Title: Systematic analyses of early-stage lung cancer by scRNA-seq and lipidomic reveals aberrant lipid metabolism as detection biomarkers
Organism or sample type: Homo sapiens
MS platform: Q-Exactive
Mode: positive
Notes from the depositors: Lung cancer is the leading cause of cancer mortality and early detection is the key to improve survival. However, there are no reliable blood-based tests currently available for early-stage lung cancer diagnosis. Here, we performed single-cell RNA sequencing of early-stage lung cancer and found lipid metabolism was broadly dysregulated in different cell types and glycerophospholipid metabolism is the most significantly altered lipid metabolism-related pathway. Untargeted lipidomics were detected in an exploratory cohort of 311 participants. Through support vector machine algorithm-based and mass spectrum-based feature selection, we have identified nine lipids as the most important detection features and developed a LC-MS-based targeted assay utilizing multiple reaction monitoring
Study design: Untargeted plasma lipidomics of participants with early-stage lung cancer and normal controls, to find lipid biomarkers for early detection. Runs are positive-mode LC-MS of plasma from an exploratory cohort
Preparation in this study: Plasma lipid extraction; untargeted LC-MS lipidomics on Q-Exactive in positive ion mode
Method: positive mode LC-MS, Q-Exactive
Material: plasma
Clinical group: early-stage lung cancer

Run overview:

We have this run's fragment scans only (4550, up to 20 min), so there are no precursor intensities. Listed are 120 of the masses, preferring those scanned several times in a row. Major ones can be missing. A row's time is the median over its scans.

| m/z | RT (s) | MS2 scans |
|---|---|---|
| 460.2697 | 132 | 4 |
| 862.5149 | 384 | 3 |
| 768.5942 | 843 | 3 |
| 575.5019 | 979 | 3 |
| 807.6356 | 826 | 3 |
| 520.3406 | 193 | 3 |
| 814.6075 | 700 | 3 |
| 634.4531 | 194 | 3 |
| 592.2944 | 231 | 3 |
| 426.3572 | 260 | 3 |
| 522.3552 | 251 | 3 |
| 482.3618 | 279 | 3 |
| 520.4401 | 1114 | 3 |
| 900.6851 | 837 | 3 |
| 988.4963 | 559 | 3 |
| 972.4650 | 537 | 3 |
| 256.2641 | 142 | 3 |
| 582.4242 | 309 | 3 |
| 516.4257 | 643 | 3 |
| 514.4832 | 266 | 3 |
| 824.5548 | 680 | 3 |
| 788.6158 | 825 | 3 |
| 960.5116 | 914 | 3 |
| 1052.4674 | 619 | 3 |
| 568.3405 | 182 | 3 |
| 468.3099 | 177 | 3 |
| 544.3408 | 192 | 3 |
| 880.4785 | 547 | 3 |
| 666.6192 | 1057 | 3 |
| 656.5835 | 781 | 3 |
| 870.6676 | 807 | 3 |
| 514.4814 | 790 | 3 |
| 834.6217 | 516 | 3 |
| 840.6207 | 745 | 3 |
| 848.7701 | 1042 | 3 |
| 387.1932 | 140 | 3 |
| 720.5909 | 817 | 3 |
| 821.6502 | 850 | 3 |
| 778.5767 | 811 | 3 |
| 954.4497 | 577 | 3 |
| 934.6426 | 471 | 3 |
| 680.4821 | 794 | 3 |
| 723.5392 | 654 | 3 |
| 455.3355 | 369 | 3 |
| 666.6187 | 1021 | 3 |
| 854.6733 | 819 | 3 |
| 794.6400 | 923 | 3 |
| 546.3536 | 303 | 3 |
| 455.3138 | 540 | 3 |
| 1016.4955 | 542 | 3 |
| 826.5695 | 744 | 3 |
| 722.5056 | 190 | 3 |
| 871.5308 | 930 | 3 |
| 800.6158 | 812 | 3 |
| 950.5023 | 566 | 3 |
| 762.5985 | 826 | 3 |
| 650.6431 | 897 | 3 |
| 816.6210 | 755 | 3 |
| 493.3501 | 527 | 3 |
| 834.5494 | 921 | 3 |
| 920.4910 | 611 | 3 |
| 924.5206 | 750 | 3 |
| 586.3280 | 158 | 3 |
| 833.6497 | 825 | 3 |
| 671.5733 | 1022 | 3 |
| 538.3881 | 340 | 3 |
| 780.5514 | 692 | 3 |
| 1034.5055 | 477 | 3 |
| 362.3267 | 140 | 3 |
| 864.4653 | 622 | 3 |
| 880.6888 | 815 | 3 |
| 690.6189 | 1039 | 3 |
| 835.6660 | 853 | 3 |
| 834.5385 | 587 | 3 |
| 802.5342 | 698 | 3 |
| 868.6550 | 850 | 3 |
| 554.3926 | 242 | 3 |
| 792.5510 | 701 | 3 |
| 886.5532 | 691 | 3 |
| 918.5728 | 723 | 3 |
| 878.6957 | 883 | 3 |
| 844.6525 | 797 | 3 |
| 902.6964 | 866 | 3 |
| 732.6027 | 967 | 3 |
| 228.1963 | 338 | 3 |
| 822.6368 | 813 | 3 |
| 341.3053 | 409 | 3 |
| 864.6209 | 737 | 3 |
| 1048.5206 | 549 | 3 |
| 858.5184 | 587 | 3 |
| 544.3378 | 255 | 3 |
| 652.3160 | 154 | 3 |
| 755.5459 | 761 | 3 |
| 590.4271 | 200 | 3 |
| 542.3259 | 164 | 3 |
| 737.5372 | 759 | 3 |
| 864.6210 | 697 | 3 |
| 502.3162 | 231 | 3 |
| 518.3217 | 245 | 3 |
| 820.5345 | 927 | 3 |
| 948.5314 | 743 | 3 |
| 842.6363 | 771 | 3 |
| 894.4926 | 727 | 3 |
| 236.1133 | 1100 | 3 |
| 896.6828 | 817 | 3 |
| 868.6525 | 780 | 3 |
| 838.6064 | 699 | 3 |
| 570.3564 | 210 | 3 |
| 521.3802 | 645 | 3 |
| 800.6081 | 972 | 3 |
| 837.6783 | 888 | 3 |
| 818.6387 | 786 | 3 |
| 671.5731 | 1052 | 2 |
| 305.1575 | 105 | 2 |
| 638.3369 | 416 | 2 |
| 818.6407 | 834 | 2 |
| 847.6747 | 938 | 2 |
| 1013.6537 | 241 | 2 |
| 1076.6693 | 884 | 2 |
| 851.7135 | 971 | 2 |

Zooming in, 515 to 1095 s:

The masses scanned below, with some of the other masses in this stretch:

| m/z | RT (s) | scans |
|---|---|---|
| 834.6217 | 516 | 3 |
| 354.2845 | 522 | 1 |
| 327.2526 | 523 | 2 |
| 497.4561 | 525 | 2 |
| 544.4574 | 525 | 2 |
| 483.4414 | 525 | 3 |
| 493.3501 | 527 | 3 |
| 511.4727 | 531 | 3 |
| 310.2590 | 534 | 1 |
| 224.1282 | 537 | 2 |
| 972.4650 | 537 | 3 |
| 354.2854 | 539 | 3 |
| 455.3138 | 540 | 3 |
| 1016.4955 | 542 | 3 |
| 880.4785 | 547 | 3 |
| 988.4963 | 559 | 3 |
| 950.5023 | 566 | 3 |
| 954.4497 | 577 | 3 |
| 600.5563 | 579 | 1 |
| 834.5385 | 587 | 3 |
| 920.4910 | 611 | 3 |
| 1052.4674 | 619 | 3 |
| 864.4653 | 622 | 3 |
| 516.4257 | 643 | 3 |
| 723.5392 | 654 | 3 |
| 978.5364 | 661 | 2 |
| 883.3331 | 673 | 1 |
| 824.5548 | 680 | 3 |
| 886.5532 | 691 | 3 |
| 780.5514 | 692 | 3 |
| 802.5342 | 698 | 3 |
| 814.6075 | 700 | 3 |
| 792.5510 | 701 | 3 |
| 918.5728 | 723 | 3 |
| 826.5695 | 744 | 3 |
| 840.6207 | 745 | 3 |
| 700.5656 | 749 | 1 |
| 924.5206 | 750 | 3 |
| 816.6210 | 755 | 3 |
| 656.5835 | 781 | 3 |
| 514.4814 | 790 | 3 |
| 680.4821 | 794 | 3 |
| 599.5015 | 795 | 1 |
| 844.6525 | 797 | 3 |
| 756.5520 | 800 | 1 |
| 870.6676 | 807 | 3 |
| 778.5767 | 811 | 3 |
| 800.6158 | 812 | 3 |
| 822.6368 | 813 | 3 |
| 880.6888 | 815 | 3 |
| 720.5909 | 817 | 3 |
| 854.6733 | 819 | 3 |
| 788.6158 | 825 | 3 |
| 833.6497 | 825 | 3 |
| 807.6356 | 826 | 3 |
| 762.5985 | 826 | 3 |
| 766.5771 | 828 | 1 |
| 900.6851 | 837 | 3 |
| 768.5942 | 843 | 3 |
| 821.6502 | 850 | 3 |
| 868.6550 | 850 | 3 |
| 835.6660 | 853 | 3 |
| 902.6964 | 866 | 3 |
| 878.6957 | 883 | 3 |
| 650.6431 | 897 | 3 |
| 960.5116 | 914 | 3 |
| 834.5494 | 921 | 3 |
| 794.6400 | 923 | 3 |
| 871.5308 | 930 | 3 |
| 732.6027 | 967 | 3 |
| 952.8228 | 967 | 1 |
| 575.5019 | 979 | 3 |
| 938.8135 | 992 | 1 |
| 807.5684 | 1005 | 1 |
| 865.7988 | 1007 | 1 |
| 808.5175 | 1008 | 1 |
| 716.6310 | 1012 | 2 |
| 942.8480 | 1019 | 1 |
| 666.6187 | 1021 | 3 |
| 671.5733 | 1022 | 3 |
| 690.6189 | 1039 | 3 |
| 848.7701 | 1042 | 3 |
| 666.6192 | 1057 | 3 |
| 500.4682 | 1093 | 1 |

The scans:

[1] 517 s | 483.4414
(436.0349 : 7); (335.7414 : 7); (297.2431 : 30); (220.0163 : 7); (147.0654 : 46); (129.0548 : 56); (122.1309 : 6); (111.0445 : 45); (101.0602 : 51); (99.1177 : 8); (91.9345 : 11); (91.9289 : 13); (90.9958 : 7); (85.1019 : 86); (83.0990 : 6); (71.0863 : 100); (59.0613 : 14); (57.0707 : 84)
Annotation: C30H59O4+; most likely C30H58O4 as [M+H]+. No structure assigned. (p = 0.98). Class: Fatty Acyls.
Peak formulas, by exact mass: 57.0707: C4H9+; 71.0863: C5H11+; 85.1019: C6H13+; 99.1177: C7H15+; 101.0602: C5H9O2+; 111.0445: C6H7O2+; 129.0548: C6H9O3+; 147.0654: C6H11O4+; 297.2431: C18H33O3+
Candidates for C30H58O4 [M+H]+, with the chance of each: 24% bis(10-methylundecyl) hexanedioate, CC(C)CCCCCCCCCOC(=O)CCCCC(=O)OCCCCCCCCCC(C)C; 9% didodecyl hexanedioate, CCCCCCCCCCCCOC(=O)CCCCC(=O)OCCCCCCCCCCCC; 5% bis(2-ethyldecyl) hexanedioate, CCCCCCCCC(CC)COC(=O)CCCCC(=O)OCC(CC)CCCCCCCC; 4% bis(2-butyloctyl) hexanedioate, CCCCCCC(CCCC)COC(=O)CCCCC(=O)OCC(CCCC)CCCCCC; 58% something else

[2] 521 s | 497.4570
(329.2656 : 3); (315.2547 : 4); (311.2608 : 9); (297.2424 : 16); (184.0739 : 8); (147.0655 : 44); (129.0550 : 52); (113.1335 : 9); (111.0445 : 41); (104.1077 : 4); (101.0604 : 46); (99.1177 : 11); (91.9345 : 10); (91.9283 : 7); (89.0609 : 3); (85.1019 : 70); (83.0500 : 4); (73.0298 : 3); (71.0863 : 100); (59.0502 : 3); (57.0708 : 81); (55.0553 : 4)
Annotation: Composition C31H61O4+; not identified further. (p = 0.99). Class: Fatty Acyls.
Peak formulas, by exact mass: 57.0708: C4H9+; 71.0863: C5H11+; 83.0500: C5H7O+; 85.1019: C6H13+; 99.1177: C7H15+; 101.0604: C5H9O2+; 111.0445: C6H7O2+; 113.1335: C8H17+; 129.0550: C6H9O3+; 147.0655: C6H11O4+; 297.2424: C18H33O3+; 311.2608: C19H35O3+

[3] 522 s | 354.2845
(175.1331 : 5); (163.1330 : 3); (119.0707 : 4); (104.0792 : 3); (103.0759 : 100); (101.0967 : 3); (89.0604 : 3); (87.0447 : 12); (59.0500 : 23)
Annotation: C17H40NO6+; most likely C17H36O6 as [M+NH4]+. No structure assigned. (p = 0.95). Class: Organooxygen compounds.
Peak formulas, by exact mass: 59.0500: C3H7O+; 87.0447: C4H7O2+; 103.0759: C5H11O2+; 175.1331: C9H19O3+
Candidates for C17H36O6 [M+NH4]+, with the chance of each: 42% CCCCOCCOCCOCOCCOCCOCCCC; 58% something else

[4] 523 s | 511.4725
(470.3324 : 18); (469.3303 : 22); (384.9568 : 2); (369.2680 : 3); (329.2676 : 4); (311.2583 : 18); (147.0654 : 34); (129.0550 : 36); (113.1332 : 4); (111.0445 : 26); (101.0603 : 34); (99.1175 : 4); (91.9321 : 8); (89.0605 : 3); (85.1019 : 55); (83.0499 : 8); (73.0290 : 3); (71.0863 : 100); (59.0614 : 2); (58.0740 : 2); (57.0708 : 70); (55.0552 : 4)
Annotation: Composition C32H63O4+; not identified further. (p = 0.99). Class: Fatty Acyls.
Peak formulas, by exact mass: 57.0708: C4H9+; 71.0863: C5H11+; 83.0499: C5H7O+; 85.1019: C6H13+; 101.0603: C5H9O2+; 111.0445: C6H7O2+; 113.1332: C8H17+; 129.0550: C6H9O3+; 147.0654: C6H11O4+; 311.2583: C19H35O3+

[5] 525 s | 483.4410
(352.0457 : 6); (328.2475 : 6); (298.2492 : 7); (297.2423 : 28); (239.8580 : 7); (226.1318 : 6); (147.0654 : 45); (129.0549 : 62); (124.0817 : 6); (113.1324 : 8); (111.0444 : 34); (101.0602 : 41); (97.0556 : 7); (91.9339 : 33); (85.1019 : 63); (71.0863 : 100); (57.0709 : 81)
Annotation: C30H59O4+; most likely C30H58O4 as [M+H]+. No structure assigned. (p = 0.96). Class: Fatty Acyls.
Peak formulas, by exact mass: 57.0709: C4H9+; 71.0863: C5H11+; 85.1019: C6H13+; 101.0602: C5H9O2+; 111.0444: C6H7O2+; 113.1324: C8H17+; 129.0549: C6H9O3+; 147.0654: C6H11O4+; 297.2423: C18H33O3+
Candidates for C30H58O4 [M+H]+, with the chance of each: 24% bis(10-methylundecyl) hexanedioate, CC(C)CCCCCCCCCOC(=O)CCCCC(=O)OCCCCCCCCCC(C)C; 9% didodecyl hexanedioate, CCCCCCCCCCCCOC(=O)CCCCC(=O)OCCCCCCCCCCCC; 5% bis(2-ethyldecyl) hexanedioate, CCCCCCCCC(CC)COC(=O)CCCCC(=O)OCC(CC)CCCCCCCC; 4% bis(2-butyloctyl) hexanedioate, CCCCCCC(CCCC)COC(=O)CCCCC(=O)OCC(CCCC)CCCCCC; 58% something else

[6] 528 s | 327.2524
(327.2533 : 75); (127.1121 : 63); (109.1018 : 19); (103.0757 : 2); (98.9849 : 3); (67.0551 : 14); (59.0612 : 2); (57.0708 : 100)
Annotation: Composition C19H35O4+; not identified further. May be an in-source fragment. (p = 0.99).
Peak formulas, by exact mass: 57.0708: C4H9+; 67.0551: C5H7+; 109.1018: C8H13+; 127.1121: C8H15O+; 327.2533: C19H35O4+ (precursor)

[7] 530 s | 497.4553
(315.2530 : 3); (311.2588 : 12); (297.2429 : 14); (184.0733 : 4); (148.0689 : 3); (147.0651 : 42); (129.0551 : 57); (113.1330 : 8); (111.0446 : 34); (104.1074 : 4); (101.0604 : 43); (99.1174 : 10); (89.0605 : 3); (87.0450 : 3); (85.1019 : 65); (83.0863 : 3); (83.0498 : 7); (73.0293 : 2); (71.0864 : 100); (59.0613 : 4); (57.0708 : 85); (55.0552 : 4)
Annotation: Composition C31H61O4+; not identified further. (p = 0.99). Class: Fatty Acyls.
Peak formulas, by exact mass: 55.0552: C4H7+; 57.0708: C4H9+; 71.0864: C5H11+; 83.0498: C5H7O+; 85.1019: C6H13+; 99.1174: C7H15+; 101.0604: C5H9O2+; 111.0446: C6H7O2+; 113.1330: C8H17+; 129.0551: C6H9O3+; 147.0651: C6H11O4+; 297.2429: C18H33O3+; 311.2588: C19H35O3+

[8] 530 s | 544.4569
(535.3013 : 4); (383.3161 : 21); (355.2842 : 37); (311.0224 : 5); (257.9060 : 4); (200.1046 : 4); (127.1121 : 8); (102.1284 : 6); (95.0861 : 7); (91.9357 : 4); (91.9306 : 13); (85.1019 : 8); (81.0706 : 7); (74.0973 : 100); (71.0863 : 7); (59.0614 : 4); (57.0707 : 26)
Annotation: Composition C31H62NO6+; not identified further. (p = 1.00). Class: Glycerolipids.
Peak formulas, by exact mass: 57.0707: C4H9+; 71.0863: C5H11+; 81.0706: C6H9+; 85.1019: C6H13+; 95.0861: C7H11+; 127.1121: C8H15O+; 355.2842: C21H39O4+; 383.3161: C23H43O4+

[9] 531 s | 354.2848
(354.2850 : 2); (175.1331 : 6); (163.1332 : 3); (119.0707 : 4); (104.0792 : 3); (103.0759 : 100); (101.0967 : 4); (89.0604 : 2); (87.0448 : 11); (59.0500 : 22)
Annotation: C17H40NO6+; most likely C17H36O6 as [M+NH4]+. No structure assigned. (p = 0.95). Class: Organooxygen compounds.
Peak formulas, by exact mass: 59.0500: C3H7O+; 87.0448: C4H7O2+; 103.0759: C5H11O2+; 175.1331: C9H19O3+; 354.2850: C17H40NO6+ (precursor)
Candidates for C17H36O6 [M+NH4]+, with the chance of each: 42% CCCCOCCOCCOCOCCOCCOCCCC; 58% something else

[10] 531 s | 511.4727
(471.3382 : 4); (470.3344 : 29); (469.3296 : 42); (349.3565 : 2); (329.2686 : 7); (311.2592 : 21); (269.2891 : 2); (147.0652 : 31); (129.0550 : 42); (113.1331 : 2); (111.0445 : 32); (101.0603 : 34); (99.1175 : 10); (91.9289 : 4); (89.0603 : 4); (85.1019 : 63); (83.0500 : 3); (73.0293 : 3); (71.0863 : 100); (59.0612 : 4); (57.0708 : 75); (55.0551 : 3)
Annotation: Composition C32H63O4+; not identified further. (p = 0.99). Class: Fatty Acyls.
Peak formulas, by exact mass: 57.0708: C4H9+; 71.0863: C5H11+; 85.1019: C6H13+; 99.1175: C7H15+; 101.0603: C5H9O2+; 111.0445: C6H7O2+; 129.0550: C6H9O3+; 147.0652: C6H11O4+; 311.2592: C19H35O3+; 329.2686: C19H37O4+

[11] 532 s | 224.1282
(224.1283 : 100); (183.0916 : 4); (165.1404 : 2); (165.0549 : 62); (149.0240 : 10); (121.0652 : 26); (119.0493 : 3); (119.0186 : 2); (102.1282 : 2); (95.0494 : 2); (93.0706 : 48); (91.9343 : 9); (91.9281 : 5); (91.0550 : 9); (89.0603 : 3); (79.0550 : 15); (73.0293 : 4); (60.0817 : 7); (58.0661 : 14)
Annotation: Composition C12H18NO3+; not identified further. (p = 1.00).
Peak formulas, by exact mass: 58.0661: C3H8N+; 60.0817: C3H10N+; 73.0293: C3H5O2+; 79.0550: C6H7+; 91.0550: C7H7+; 93.0706: C7H9+; 119.0493: C8H7O+; 121.0652: C8H9O+; 165.0549: C9H9O3+ loss of C3H9N; 224.1283: C12H18NO3+ (precursor)
Candidates for C12H18NO3 [M]+, with the chance of each: 10% tyrosine betaine, C[N+](C)(C)C(Cc1ccc(O)cc1)C(=O)O; 5% C[N+](C)(C)CC(OC(=O)O)c1ccccc1 (in silico); 85% something else

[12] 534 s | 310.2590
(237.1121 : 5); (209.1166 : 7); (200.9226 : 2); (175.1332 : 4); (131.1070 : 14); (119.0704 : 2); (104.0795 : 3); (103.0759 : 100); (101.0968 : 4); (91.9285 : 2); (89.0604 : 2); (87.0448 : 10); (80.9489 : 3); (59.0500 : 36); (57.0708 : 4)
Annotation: C15H36NO5+; most likely C15H32O5 as [M+NH4]+. No structure assigned. (p = 0.97). Class: Organooxygen compounds.
Peak formulas, by exact mass: 57.0708: C4H9+; 59.0500: C3H7O+; 87.0448: C4H7O2+; 103.0759: C5H11O2+; 131.1070: C7H15O2+
Candidates for C15H32O5 [M+NH4]+, with the chance of each: 19% CCCCOCCOCCOCOCCOCCCC (in silico); 81% something else

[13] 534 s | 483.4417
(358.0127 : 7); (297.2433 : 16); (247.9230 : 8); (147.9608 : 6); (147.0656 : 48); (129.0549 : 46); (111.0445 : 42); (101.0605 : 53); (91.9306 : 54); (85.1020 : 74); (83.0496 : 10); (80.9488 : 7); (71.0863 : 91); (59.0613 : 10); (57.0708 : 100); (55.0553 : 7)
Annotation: C30H59O4+; most likely C30H58O4 as [M+H]+. No structure assigned. (p = 0.97). Class: Fatty Acyls.
Peak formulas, by exact mass: 55.0553: C4H7+; 57.0708: C4H9+; 71.0863: C5H11+; 83.0496: C5H7O+; 85.1020: C6H13+; 101.0605: C5H9O2+; 111.0445: C6H7O2+; 129.0549: C6H9O3+; 147.0656: C6H11O4+; 297.2433: C18H33O3+
Candidates for C30H58O4 [M+H]+, with the chance of each: 24% bis(10-methylundecyl) hexanedioate, CC(C)CCCCCCCCCOC(=O)CCCCC(=O)OCCCCCCCCCC(C)C; 9% didodecyl hexanedioate, CCCCCCCCCCCCOC(=O)CCCCC(=O)OCCCCCCCCCCCC; 5% bis(2-ethyldecyl) hexanedioate, CCCCCCCCC(CC)COC(=O)CCCCC(=O)OCC(CC)CCCCCCCC; 4% bis(2-butyloctyl) hexanedioate, CCCCCCC(CCCC)COC(=O)CCCCC(=O)OCC(CCCC)CCCCCC; 58% something else

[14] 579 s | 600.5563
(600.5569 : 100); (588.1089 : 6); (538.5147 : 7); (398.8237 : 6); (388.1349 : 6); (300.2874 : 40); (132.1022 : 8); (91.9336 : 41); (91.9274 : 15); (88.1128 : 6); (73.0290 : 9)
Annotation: Tentative composition C36H74NO5+. A better scan would help confirm this.

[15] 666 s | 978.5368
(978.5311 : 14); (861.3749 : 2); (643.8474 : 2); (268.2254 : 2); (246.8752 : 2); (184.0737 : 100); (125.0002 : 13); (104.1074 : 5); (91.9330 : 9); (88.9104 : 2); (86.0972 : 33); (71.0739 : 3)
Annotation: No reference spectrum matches. No formula scored well. Low-mass fragments fit 104.1074 C5H14NO+, 86.0972 C5H12N+.

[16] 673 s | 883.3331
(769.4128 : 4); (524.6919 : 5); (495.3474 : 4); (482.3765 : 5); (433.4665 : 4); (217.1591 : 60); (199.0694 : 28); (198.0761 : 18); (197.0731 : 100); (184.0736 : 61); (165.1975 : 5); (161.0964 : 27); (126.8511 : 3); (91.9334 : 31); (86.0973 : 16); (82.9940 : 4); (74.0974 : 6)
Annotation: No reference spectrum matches. No formula scored well. Low-mass fragments fit 86.0973 C5H12N+, 74.0974 C4H12N+.

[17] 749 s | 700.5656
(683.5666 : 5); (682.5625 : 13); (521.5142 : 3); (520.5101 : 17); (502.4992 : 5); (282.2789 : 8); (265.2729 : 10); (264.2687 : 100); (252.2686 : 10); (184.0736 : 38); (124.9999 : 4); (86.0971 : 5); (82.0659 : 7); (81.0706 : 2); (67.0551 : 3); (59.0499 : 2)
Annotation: Formula C40H78NO6P ([M+H]+), rings plus double bonds: 3. No structure assigned.
Peak formulas, by exact mass: 82.0659: C5H8N+; 86.0971: C5H12N+; 184.0736: C5H15NO4P+; 252.2686: C17H34N+; 264.2687: C18H34N+; 282.2789: C18H36NO+; 502.4992: C34H64NO+; 520.5101: C34H66NO2+

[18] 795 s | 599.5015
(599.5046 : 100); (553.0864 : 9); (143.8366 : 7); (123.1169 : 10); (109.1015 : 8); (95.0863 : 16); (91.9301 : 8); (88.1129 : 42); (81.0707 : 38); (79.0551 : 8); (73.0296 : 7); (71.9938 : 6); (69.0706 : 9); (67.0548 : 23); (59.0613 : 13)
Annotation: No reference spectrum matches. Formula candidates: C34H67N2O6+, score 0.16. Low-mass fragments fit 109.1015 C8H13+, 95.0863 C7H11+, 88.1129 C5H14N+, 81.0707 C6H9+, 79.0551 C6H7+, 73.0296 C3H5O2+, 69.0706 C5H9+, 67.0548 C5H7+, 59.0613 C2H7N2+.

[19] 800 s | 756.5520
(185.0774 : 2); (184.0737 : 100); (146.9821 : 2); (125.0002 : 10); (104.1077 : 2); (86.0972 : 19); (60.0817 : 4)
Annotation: Lipid PC 34:3 (C42H78NO8P, [M+H]+); chains and positions are not fixed. (p = 0.98).
Peak formulas, by exact mass: 86.0972: C5H12N+; 125.0002: C2H6O4P+; 184.0737: C5H15NO4P+

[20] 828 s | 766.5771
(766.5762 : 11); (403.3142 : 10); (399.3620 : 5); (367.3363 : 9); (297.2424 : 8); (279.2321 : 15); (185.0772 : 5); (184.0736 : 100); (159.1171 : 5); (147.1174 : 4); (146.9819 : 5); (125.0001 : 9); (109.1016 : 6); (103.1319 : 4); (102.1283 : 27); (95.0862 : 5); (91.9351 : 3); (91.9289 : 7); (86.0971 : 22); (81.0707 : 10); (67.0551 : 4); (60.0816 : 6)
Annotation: Tentative composition C44H81NO7P+. (p = 0.80). Class: Glycerophospholipids.
Peak formulas, by exact mass: 60.0816: C3H10N+; 81.0707: C6H9+; 86.0971: C5H12N+; 95.0862: C7H11+; 102.1283: C6H16N+; 109.1016: C8H13+; 125.0001: C2H6O4P+; 147.1174: C11H15+; 159.1171: C12H15+; 184.0736: C5H15NO4P+; 279.2321: C18H31O2+; 297.2424: C18H33O3+; 367.3363: C27H43+; 399.3620: C28H47O+; 766.5762: C44H81NO7P+ (precursor)

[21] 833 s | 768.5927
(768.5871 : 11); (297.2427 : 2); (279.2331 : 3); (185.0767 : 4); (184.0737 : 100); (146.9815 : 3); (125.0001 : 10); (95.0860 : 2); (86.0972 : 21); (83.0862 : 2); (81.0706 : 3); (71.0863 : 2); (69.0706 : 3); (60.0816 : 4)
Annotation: Composition C44H83NO7P+; not identified further. (p = 0.96). Class: Glycerophospholipids.
Peak formulas, by exact mass: 86.0972: C5H12N+; 125.0001: C2H6O4P+; 184.0737: C5H15NO4P+; 768.5871: C44H83NO7P+ (precursor)

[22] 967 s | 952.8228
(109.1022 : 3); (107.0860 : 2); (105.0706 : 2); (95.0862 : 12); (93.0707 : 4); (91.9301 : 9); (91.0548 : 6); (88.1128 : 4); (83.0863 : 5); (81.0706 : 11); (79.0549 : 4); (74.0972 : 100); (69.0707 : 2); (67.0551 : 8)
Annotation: Tentative composition C61H110NO6+. (p = 0.88). Class: Glycerolipids.
Peak formulas, by exact mass: 67.0551: C5H7+; 79.0549: C6H7+; 81.0706: C6H9+; 83.0863: C6H11+; 91.0548: C7H7+; 93.0707: C7H9+; 95.0862: C7H11+

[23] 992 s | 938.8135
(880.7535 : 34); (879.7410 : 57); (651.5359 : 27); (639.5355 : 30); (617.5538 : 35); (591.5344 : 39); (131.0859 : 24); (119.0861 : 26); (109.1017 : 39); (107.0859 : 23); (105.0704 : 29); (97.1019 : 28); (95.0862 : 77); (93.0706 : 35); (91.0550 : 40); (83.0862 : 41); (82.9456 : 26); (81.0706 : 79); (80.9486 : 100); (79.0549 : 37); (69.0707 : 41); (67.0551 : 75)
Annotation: Lipid: TG 57:6 (C60H104O6, [M+NH4]+).
Peak formulas, by exact mass: 67.0551: C5H7+; 69.0707: C5H9+; 79.0549: C6H7+; 81.0706: C6H9+; 83.0862: C6H11+; 91.0550: C7H7+; 93.0706: C7H9+; 95.0862: C7H11+; 97.1019: C7H13+; 105.0704: C8H9+; 107.0859: C8H11+; 109.1017: C8H13+; 119.0861: C9H11+; 131.0859: C10H11+; 591.5344: C38H71O4+; 617.5538: C40H73O4+; 639.5355: C42H71O4+; 651.5359: C43H71O4+; 879.7410: C57H99O6+ loss of C3H9N

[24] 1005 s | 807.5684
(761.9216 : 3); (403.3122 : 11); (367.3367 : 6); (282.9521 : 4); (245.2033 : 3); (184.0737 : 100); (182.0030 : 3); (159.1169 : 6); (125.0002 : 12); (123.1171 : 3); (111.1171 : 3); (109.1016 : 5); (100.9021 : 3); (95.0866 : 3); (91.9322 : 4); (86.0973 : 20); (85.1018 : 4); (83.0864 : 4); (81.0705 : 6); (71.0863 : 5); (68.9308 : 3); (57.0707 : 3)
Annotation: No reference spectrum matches. No formula scored well. Low-mass fragments fit 86.0973 C5H12N+, 81.0705 C6H9+.

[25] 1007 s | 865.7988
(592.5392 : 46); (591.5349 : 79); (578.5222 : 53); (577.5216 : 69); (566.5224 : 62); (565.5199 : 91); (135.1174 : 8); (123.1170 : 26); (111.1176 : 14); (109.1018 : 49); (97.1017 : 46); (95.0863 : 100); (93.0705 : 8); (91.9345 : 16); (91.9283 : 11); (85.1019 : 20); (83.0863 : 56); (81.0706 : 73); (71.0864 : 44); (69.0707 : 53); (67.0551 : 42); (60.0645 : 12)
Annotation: Tentative composition C54H106NO6+.

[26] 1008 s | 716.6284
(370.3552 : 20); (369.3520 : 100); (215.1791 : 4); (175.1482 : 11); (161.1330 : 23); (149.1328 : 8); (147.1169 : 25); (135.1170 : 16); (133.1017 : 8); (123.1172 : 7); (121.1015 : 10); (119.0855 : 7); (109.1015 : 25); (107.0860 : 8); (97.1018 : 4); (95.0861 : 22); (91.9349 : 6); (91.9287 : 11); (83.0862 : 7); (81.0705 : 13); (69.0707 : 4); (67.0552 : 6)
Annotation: A weak lead: CE 22:5, C49H78O2, [M+NH4]+. (p = 0.61).
Peak formulas, by exact mass: 67.0552: C5H7+; 81.0705: C6H9+; 83.0862: C6H11+; 95.0861: C7H11+; 97.1018: C7H13+; 107.0860: C8H11+; 109.1015: C8H13+; 119.0855: C9H11+; 121.1015: C9H13+; 123.1172: C9H15+; 133.1017: C10H13+; 135.1170: C10H15+; 147.1169: C11H15+; 149.1328: C11H17+; 161.1330: C12H17+; 175.1482: C13H19+; 369.3520: C27H45+

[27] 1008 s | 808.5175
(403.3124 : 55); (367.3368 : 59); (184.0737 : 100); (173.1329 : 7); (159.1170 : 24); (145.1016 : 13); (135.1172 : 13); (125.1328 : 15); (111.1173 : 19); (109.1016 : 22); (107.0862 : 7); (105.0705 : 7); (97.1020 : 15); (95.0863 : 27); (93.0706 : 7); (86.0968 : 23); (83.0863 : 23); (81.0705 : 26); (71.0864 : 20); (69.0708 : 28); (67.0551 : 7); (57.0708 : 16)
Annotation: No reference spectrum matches. No formula scored well. Low-mass fragments fit 145.1016 C11H13+, 135.1172 C10H15+, 125.1328 C9H17+, 111.1173 C8H15+, 109.1016 C8H13+, 107.0862 C8H11+, 105.0705 C8H9+, 97.1020 C7H13+, 95.0863 C7H11+, 93.0706 C7H9+, 86.0968 C5H12N+, 83.0863 C6H11+, 81.0705 C6H9+, 71.0864 C5H11+, 69.0708 C5H9+, 67.0551 C5H7+, 57.0708 C4H9+.

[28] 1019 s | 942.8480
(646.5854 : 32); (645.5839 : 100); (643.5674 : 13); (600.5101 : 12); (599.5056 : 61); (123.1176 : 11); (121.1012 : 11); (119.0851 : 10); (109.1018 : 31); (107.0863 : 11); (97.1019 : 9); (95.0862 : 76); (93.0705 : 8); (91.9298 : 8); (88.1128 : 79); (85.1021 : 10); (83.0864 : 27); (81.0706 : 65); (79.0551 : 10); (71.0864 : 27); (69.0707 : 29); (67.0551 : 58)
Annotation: Composition C60H112NO6+; not identified further. (p = 0.93). Class: Glycerolipids.
Peak formulas, by exact mass: 67.0551: C5H7+; 69.0707: C5H9+; 71.0864: C5H11+; 79.0551: C6H7+; 81.0706: C6H9+; 83.0864: C6H11+; 85.1021: C6H13+; 93.0705: C7H9+; 95.0862: C7H11+; 97.1019: C7H13+; 107.0863: C8H11+; 109.1018: C8H13+; 119.0851: C9H11+; 121.1012: C9H13+; 123.1176: C9H15+; 599.5056: C39H67O4+; 643.5674: C42H75O4+; 645.5839: C42H77O4+

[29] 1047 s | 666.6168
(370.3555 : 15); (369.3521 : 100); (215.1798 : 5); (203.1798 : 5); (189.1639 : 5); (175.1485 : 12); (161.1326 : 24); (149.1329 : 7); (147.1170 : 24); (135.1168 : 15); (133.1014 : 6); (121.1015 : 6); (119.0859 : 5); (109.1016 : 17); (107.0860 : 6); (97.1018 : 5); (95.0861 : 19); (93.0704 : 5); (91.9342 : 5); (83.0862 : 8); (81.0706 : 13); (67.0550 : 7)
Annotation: Level 3: CE 18:2 | C45H76O2 | [M+NH4]+.
Peak formulas, by exact mass: 67.0550: C5H7+; 81.0706: C6H9+; 83.0862: C6H11+; 93.0704: C7H9+; 95.0861: C7H11+; 97.1018: C7H13+; 107.0860: C8H11+; 109.1016: C8H13+; 119.0859: C9H11+; 121.1015: C9H13+; 133.1014: C10H13+; 135.1168: C10H15+; 147.1170: C11H15+; 149.1329: C11H17+; 161.1326: C12H17+; 175.1485: C13H19+; 189.1639: C14H21+; 203.1798: C15H23+; 215.1798: C16H23+; 369.3521: C27H45+

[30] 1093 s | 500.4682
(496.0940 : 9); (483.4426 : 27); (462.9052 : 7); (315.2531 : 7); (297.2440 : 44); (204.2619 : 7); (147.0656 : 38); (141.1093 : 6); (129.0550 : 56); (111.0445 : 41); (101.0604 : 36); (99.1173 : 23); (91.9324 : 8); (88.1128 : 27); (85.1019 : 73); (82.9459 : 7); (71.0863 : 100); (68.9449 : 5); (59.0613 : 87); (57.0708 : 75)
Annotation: Composition C30H62NO4+; not identified further. (p = 0.94). Class: Fatty Acyls.
Peak formulas, by exact mass: 57.0708: C4H9+; 71.0863: C5H11+; 85.1019: C6H13+; 99.1173: C7H15+; 101.0604: C5H9O2+; 111.0445: C6H7O2+; 129.0550: C6H9O3+; 147.0656: C6H11O4+; 315.2531: C18H35O4+; 483.4426: C30H59O4+ loss of NH3

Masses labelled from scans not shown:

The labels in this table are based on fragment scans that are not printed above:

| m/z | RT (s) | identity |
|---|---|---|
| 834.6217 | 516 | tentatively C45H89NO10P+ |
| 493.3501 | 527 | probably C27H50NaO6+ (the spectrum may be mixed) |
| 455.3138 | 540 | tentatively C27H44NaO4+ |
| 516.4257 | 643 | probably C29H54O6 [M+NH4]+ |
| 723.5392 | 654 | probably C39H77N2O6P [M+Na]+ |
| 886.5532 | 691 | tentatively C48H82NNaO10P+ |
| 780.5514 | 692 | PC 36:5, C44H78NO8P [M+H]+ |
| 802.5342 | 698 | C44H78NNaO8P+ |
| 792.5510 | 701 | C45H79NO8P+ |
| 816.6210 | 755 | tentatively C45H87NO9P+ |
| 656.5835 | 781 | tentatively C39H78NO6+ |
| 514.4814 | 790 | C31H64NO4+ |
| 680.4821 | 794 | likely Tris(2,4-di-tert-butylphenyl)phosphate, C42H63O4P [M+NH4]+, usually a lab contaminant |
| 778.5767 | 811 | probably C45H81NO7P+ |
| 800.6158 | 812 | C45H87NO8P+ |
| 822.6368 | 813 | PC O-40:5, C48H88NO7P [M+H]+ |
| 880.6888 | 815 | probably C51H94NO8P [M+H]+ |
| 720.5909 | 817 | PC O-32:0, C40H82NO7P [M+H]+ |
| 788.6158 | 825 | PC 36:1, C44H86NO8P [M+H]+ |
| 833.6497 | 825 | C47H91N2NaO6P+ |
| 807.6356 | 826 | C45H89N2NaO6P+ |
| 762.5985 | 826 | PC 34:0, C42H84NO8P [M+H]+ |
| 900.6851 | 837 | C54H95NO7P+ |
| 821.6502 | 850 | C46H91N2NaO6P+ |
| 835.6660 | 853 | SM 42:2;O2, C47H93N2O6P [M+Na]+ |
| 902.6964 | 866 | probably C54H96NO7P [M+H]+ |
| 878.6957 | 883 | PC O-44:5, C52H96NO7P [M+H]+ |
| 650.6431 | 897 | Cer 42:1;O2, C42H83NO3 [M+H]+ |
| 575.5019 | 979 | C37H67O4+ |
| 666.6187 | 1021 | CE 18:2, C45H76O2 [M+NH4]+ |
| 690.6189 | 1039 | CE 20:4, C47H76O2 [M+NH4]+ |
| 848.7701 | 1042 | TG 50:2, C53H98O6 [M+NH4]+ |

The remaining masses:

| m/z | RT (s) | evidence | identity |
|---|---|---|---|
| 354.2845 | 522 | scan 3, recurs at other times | probably C17H36O6 [M+NH4]+ (perhaps background, or a peak's tail) |
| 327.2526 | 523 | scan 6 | C19H35O4+ |
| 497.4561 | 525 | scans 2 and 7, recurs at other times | C31H61O4+ (perhaps background, or a peak's tail) |
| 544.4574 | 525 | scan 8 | C31H62NO6+ |
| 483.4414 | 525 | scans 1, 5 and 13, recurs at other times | probably C30H58O4 [M+H]+ (perhaps background, or a peak's tail) |
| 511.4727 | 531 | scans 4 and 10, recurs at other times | C32H63O4+ (perhaps background, or a peak's tail) |
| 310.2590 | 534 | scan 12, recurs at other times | probably C15H32O5 [M+NH4]+ (perhaps background, or a peak's tail) |
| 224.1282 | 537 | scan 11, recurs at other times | C12H18NO3+ (perhaps background, or a peak's tail) |
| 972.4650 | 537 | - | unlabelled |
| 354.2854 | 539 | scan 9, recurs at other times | probably C17H36O6 [M+NH4]+ (perhaps background, or a peak's tail) |
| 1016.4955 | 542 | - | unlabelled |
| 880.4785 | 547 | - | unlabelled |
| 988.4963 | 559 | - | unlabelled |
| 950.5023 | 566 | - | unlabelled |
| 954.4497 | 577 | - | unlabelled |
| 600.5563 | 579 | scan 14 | tentatively C36H74NO5+ |
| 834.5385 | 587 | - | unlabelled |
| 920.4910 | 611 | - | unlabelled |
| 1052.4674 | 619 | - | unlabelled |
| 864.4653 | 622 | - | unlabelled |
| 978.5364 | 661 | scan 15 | unlabelled |
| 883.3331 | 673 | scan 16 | unlabelled |
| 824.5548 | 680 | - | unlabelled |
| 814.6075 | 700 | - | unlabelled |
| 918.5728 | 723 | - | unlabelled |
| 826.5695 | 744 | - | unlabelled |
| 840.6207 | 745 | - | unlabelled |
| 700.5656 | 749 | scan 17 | probably C40H78NO6P [M+H]+ |
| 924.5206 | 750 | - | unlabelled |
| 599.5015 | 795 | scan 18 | unlabelled |
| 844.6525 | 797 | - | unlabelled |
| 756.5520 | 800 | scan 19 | PC 34:3, C42H78NO8P [M+H]+ |
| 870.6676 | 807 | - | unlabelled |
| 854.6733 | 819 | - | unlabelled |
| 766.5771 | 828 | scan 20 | tentatively C44H81NO7P+ |
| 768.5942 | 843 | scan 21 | C44H83NO7P+ |
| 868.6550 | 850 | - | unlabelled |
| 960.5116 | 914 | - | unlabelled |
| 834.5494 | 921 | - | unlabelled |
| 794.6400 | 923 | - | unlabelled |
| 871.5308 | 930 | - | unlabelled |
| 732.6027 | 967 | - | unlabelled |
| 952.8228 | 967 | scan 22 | tentatively C61H110NO6+ |
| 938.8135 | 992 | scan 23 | TG 57:6, C60H104O6 [M+NH4]+ |
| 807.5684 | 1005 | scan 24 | unlabelled |
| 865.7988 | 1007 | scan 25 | perhaps an isotope peak of C54H106NO6+ |
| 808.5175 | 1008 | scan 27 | unlabelled |
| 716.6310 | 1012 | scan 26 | tentatively CE 22:5, C49H78O2 [M+NH4]+ |
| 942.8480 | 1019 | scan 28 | C60H112NO6+ |
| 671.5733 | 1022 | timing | probably [M+Na]+ of the molecule that gives 666.6187 (CE 18:2) |
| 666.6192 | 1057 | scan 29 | CE 18:2, C45H76O2 [M+NH4]+ |
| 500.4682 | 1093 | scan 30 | C30H62NO4+ |

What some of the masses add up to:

- At 1021 s, 2 masses probably come from one molecule, CE 18:2 (C45H76O2): 666.6187 [M+NH4]+ and 671.5733 [M+Na]+.